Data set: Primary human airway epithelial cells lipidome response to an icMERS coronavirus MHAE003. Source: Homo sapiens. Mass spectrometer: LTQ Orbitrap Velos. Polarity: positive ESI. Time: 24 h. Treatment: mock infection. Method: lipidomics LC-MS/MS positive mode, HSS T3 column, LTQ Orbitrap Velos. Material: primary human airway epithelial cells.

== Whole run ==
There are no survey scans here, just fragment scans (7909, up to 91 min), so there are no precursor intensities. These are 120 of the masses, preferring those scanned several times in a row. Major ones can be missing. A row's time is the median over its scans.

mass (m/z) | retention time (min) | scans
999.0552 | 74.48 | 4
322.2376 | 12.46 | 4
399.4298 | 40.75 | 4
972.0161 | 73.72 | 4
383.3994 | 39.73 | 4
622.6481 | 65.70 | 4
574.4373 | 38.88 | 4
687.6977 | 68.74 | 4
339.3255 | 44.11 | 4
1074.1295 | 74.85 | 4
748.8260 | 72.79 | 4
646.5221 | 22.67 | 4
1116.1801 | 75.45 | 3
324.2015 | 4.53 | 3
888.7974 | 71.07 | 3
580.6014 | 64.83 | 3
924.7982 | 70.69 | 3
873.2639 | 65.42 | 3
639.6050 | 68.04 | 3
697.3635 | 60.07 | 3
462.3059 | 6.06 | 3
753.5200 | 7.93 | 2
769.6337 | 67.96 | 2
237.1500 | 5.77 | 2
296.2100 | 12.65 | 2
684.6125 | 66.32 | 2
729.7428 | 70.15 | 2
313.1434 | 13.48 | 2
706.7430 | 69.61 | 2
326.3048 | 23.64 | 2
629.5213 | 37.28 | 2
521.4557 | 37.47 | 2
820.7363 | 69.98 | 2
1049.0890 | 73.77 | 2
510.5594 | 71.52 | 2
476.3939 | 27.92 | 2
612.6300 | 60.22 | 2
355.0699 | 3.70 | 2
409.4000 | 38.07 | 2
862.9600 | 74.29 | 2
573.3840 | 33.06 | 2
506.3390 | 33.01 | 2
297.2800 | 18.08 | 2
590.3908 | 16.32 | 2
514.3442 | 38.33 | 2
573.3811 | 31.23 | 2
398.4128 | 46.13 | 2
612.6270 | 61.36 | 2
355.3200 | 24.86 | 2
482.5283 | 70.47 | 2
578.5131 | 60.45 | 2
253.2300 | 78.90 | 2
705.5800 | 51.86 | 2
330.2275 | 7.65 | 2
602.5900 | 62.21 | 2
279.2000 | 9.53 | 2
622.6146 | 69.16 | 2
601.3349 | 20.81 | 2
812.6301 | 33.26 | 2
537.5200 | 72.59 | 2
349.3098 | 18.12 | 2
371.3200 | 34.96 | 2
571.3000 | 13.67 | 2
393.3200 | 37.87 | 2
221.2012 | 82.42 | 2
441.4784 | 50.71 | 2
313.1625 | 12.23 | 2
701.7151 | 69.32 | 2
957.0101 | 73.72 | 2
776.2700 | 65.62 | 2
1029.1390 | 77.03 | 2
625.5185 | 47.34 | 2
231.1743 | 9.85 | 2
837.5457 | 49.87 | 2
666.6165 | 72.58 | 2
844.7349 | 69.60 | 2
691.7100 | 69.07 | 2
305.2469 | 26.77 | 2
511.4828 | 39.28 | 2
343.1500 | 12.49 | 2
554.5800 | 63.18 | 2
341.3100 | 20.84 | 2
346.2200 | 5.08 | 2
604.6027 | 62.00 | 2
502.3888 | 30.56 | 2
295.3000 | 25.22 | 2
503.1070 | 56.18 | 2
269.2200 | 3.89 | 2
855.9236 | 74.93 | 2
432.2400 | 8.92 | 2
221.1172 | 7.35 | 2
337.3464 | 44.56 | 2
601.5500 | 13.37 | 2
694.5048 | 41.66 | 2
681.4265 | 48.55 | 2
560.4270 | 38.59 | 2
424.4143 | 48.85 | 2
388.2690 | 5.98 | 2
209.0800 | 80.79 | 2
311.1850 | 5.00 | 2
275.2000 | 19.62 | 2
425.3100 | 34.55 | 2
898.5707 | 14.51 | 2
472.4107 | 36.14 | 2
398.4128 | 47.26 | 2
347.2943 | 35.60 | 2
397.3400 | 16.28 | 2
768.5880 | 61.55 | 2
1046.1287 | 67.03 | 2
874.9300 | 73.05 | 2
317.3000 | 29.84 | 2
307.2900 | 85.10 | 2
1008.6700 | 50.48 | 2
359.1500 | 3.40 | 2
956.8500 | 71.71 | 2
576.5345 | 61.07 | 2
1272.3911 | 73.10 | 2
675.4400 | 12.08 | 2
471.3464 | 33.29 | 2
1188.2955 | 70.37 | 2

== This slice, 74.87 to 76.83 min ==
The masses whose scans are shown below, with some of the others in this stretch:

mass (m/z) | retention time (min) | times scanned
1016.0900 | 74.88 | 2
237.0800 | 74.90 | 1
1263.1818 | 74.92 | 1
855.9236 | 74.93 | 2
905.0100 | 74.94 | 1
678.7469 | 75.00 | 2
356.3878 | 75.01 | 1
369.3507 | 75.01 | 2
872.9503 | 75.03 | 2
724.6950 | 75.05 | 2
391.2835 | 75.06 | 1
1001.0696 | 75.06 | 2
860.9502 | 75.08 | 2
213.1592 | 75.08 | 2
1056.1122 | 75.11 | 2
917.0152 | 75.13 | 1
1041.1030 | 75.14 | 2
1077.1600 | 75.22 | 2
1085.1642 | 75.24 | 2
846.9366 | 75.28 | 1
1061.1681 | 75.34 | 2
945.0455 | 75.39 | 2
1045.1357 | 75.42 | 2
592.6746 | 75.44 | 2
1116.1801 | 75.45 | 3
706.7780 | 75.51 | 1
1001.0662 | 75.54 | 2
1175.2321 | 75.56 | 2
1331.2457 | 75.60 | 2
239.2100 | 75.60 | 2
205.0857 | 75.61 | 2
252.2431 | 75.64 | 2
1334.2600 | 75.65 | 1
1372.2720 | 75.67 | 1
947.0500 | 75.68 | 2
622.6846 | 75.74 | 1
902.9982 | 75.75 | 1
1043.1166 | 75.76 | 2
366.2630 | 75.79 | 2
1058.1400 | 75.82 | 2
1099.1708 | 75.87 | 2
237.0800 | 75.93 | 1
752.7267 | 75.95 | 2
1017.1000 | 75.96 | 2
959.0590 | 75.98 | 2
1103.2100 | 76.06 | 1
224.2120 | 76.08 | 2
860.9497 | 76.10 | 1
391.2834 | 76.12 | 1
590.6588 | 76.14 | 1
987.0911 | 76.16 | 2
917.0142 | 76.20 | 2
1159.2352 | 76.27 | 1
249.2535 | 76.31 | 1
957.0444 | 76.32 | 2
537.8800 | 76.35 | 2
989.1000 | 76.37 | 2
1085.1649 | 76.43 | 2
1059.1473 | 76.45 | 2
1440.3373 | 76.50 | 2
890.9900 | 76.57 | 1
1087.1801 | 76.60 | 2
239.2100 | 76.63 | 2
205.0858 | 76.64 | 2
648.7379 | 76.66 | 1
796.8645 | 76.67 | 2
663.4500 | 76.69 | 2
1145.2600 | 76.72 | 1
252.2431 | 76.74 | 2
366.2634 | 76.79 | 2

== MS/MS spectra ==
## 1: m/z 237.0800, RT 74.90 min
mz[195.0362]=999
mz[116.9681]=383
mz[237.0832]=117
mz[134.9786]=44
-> Reads as inorganic or metal-containing ion.

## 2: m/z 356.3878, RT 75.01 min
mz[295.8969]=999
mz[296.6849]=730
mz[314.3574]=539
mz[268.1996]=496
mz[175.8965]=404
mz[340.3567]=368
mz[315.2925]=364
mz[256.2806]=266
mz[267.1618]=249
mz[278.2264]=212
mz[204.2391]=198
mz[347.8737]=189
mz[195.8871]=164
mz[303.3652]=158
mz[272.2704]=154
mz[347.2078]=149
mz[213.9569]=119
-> Ion formula probably C23H50NO+. This scan alone may not settle the call. Some main peaks are unassigned, so the spectrum may be mixed.

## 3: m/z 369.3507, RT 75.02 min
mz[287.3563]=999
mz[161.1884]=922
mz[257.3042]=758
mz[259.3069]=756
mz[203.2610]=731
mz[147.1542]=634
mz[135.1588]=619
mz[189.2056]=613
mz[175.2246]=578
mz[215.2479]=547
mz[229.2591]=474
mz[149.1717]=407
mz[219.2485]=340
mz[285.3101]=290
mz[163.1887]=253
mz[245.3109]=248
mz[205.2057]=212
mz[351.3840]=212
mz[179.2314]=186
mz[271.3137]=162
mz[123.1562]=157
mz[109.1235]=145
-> The ion is C27H45+. This scan alone may not settle the call. Some main peaks are unassigned, so the spectrum may be mixed.

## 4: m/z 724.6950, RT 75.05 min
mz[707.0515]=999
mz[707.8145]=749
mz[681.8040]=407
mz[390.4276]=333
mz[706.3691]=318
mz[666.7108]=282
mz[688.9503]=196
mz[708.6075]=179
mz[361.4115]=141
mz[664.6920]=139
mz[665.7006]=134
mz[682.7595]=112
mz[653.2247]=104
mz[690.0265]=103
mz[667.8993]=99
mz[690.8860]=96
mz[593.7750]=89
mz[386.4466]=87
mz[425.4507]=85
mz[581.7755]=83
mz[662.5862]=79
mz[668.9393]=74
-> Ion formula probably C49H90NO2+. This scan alone may not settle the call.

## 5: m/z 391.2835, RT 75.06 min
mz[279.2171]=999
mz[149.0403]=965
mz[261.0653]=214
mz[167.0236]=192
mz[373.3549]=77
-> Ion formula probably C24H39O4+. Some main peaks are unassigned, so the spectrum may be mixed.

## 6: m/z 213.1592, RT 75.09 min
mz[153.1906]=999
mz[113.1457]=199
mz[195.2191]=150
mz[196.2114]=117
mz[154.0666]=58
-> The ion is C11H21N2O2+. This scan alone may not settle the call. Some main peaks are unassigned, so the spectrum may be mixed.

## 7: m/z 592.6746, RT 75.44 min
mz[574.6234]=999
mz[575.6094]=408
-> Ion formula probably C41H86N+.

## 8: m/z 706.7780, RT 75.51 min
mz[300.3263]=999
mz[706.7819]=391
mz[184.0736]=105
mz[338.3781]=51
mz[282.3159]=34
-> Candidate ion formulas, none certain: C48H100NO+ 0.68. Under C48H100NO+: fragment formulas: 338.3781 C23H48N+, 300.3263 C19H42NO+.

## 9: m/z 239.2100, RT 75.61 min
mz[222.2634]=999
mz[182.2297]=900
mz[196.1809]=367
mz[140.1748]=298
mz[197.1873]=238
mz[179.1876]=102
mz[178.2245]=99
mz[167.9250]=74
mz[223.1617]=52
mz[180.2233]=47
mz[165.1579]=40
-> The ion is C14H27N2O+. This scan alone may not settle the call. Some main peaks are unassigned, so the spectrum may be mixed.

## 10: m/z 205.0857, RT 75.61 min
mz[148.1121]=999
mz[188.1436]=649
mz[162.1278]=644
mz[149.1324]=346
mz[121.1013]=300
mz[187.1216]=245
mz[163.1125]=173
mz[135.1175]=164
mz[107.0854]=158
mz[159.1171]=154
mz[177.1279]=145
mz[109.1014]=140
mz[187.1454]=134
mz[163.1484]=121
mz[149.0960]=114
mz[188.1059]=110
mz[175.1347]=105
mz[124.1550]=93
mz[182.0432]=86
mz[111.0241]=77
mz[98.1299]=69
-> Fragments with one fitting formula: 121.1013 C9H13+, 109.1014 C8H13+, 107.0854 C8H11+.

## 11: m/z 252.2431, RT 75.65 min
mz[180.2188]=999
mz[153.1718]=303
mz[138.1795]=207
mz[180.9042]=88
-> The ion is C15H30N3+. This scan alone may not settle the call. Some main peaks are unassigned, so the spectrum may be mixed.

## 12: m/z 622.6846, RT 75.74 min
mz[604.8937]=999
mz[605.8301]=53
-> Ion formula probably C42H88NO+.

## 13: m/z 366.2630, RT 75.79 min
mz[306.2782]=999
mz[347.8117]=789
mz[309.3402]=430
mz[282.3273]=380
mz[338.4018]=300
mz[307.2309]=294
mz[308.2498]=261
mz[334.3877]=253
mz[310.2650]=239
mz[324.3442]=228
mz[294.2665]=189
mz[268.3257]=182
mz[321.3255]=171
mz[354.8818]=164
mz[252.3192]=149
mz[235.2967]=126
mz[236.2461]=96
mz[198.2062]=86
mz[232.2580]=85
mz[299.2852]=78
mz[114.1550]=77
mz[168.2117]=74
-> Ion formula probably C21H36NO4+. Some main peaks are unassigned, so the spectrum may be mixed.

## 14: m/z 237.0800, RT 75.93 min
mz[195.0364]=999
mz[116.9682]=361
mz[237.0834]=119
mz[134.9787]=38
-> Reads as inorganic or metal-containing ion.

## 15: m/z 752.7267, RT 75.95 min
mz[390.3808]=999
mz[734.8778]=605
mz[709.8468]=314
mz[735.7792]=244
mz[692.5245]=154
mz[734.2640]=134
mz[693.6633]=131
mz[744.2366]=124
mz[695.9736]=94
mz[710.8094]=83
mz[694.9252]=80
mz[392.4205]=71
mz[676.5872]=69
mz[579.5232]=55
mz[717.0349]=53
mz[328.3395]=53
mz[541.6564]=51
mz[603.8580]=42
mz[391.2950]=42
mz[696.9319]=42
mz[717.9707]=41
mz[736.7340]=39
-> Ion formula probably C51H94NO2+.

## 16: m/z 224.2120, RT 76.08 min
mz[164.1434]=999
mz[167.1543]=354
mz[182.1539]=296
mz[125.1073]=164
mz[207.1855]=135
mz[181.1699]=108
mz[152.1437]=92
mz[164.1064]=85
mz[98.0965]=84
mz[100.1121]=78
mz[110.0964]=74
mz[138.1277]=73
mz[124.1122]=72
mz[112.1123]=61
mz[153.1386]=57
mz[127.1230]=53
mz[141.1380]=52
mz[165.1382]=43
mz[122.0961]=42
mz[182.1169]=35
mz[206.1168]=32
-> Likely formula C13H25N3 ([M+H]+, ion C13H26N3+).
Chance of each structure for C13H25N3 [M+H]+: 0.11 CC(C)C1N2CC3(C)CN1CC(C)(C2)C3N; 0.89 not listed
Annotated peaks: 98.0965: C6H12N+; 100.1121: C6H14N+; 110.0964: C7H12N+; 112.1123: C7H14N+; 122.0961: C8H12N+; 124.1122: C8H14N+; 125.1073: C7H13N2+ (loss of C6H13N); 127.1230: C7H15N2+ (loss of C6H11N); 138.1277: C9H16N+ (loss of C4H10N2); 141.1380: C8H17N2+ (loss of C5H9N); 152.1437: C10H18N+ (loss of C3H8N2); 153.1386: C9H17N2+ (loss of C4H9N); 164.1434: C11H18N+ (loss of C2H8N2); 165.1382: C10H17N2+ (loss of C3H9N); 167.1543: C10H19N2+ (loss of C3H7N); 181.1699: C11H21N2+ (loss of C2H5N); 207.1855: C13H23N2+ (loss of NH3)

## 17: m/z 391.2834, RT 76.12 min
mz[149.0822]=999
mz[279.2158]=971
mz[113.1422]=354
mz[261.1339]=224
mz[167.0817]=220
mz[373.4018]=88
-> Ion formula probably C24H39O4+. This scan alone may not settle the call. Some main peaks are unassigned, so the spectrum may be mixed.

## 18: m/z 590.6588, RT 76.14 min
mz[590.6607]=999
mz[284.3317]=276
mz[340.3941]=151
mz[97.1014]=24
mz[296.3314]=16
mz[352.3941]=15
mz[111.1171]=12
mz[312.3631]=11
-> The ion is C41H84N+.
Chance of each structure for C41H84N [M]+: 0.20 [(Z)-docos-13-enyl]-heptadecyl-dimethylazanium, CCCCCCCCC=CCCCCCCCCCCCC[N+](C)(C)CCCCCCCCCCCCCCCCC; 0.80 not listed
Annotated peaks: 97.1014: C7H13+; 111.1171: C8H15+; 284.3317: C19H42N+; 296.3314: C20H42N+; 340.3941: C23H50N+; 352.3941: C24H50N+; 590.6607: C41H84N+ precursor

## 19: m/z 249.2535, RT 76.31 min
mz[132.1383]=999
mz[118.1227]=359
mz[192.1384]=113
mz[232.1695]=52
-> Fragments with one fitting formula: 132.1383 C7H18NO+, 118.1227 C6H16NO+.

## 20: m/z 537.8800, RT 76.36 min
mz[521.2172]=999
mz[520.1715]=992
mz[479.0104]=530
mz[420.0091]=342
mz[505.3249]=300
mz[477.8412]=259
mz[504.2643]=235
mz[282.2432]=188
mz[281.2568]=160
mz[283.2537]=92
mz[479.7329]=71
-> Reads as inorganic or metal-containing ion. This scan alone may not settle the call.

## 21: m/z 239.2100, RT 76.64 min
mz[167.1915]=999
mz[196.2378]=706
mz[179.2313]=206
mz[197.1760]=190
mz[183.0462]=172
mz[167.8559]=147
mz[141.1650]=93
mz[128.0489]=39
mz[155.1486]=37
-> The ion is C14H27N2O+. This scan alone may not settle the call. Some main peaks are unassigned, so the spectrum may be mixed.

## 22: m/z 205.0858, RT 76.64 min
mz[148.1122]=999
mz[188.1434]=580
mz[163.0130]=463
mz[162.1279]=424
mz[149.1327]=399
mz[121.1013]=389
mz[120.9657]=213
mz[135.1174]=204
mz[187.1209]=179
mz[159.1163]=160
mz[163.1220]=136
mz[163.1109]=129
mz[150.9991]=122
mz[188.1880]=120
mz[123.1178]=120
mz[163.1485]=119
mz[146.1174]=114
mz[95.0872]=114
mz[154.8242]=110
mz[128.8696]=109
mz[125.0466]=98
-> No confident match or formula.

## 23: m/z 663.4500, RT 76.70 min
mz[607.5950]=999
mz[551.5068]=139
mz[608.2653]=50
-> The ion is C42H64O4P+. This scan alone may not settle the call. Some main peaks are unassigned, so the spectrum may be mixed.

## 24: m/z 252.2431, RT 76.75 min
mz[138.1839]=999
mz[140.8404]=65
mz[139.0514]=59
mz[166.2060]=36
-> The ion is C15H30N3+. This scan alone may not settle the call. Some main peaks are unassigned, so the spectrum may be mixed.

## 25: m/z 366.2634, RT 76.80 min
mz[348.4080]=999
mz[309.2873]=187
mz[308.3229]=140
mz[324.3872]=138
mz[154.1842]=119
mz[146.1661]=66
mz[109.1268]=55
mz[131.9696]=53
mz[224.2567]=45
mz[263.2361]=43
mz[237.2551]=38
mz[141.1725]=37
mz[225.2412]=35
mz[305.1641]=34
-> Ion formula probably C21H36NO4+. This scan alone may not settle the call. Some main peaks are unassigned, so the spectrum may be mixed.

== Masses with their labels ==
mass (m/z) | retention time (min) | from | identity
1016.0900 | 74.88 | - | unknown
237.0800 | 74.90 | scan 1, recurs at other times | probably an inorganic or metal-containing ion (perhaps background, or a peak's tail)
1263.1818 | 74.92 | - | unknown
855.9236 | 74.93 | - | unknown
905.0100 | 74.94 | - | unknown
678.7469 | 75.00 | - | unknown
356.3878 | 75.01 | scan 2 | tentatively C23H50NO+ (the spectrum may be mixed)
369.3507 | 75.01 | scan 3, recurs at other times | probably C27H45+ (the spectrum may be mixed) (perhaps background, or a peak's tail)
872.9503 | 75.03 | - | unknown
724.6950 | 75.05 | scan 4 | tentatively C49H90NO2+
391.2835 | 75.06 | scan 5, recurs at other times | tentatively C24H39O4+ (the spectrum may be mixed) (perhaps background, or a peak's tail)
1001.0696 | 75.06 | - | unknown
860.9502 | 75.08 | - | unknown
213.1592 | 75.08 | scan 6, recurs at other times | probably C11H21N2O2+ (the spectrum may be mixed) (perhaps background, or a peak's tail)
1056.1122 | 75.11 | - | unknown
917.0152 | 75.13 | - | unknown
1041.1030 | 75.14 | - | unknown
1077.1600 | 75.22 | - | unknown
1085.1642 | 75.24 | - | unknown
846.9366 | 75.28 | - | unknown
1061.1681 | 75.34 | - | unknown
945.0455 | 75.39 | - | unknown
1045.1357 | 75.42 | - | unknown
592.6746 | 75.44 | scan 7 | tentatively C41H86N+
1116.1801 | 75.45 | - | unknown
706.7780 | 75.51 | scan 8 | unknown
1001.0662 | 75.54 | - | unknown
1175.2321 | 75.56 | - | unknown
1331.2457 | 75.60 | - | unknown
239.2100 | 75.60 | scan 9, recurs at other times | probably C14H27N2O+ (the spectrum may be mixed) (perhaps background, or a peak's tail)
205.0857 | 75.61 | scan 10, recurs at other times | unknown (perhaps background, or a peak's tail)
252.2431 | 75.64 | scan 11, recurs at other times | probably C15H30N3+ (the spectrum may be mixed) (perhaps background, or a peak's tail)
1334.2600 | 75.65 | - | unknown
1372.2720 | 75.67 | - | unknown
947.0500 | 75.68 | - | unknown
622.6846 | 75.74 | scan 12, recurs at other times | tentatively C42H88NO+ (perhaps background, or a peak's tail)
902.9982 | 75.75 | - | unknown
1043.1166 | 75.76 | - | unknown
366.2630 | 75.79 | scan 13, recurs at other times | tentatively C21H36NO4+ (the spectrum may be mixed) (perhaps background, or a peak's tail)
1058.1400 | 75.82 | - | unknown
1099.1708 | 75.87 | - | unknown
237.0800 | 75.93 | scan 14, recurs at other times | probably an inorganic or metal-containing ion (perhaps background, or a peak's tail)
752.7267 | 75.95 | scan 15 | tentatively C51H94NO2+
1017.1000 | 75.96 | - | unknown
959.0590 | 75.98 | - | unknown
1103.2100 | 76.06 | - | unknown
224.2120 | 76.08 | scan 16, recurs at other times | probably C13H25N3 [M+H]+ (perhaps background, or a peak's tail)
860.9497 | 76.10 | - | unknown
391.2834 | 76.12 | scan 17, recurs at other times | tentatively C24H39O4+ (the spectrum may be mixed) (perhaps background, or a peak's tail)
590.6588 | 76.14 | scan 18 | C41H84N+
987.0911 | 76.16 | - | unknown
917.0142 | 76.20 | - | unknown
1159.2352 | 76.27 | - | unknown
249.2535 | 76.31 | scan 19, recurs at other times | unknown (perhaps background, or a peak's tail)
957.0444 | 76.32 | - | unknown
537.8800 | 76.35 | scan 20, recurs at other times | probably an inorganic or metal-containing ion (perhaps background, or a peak's tail)
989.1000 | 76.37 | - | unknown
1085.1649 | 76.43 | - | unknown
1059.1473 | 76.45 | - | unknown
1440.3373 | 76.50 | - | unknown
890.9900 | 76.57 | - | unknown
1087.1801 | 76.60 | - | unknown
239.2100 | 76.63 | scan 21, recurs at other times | probably C14H27N2O+ (the spectrum may be mixed) (perhaps background, or a peak's tail)
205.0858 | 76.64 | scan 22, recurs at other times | unknown (perhaps background, or a peak's tail)
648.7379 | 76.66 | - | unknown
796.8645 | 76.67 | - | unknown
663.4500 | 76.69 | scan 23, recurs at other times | probably C42H64O4P+ (the spectrum may be mixed) (perhaps background, or a peak's tail)
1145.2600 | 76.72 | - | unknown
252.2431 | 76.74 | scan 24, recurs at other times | probably C15H30N3+ (the spectrum may be mixed) (perhaps background, or a peak's tail)
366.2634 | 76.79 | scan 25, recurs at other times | tentatively C21H36NO4+ (the spectrum may be mixed) (perhaps background, or a peak's tail)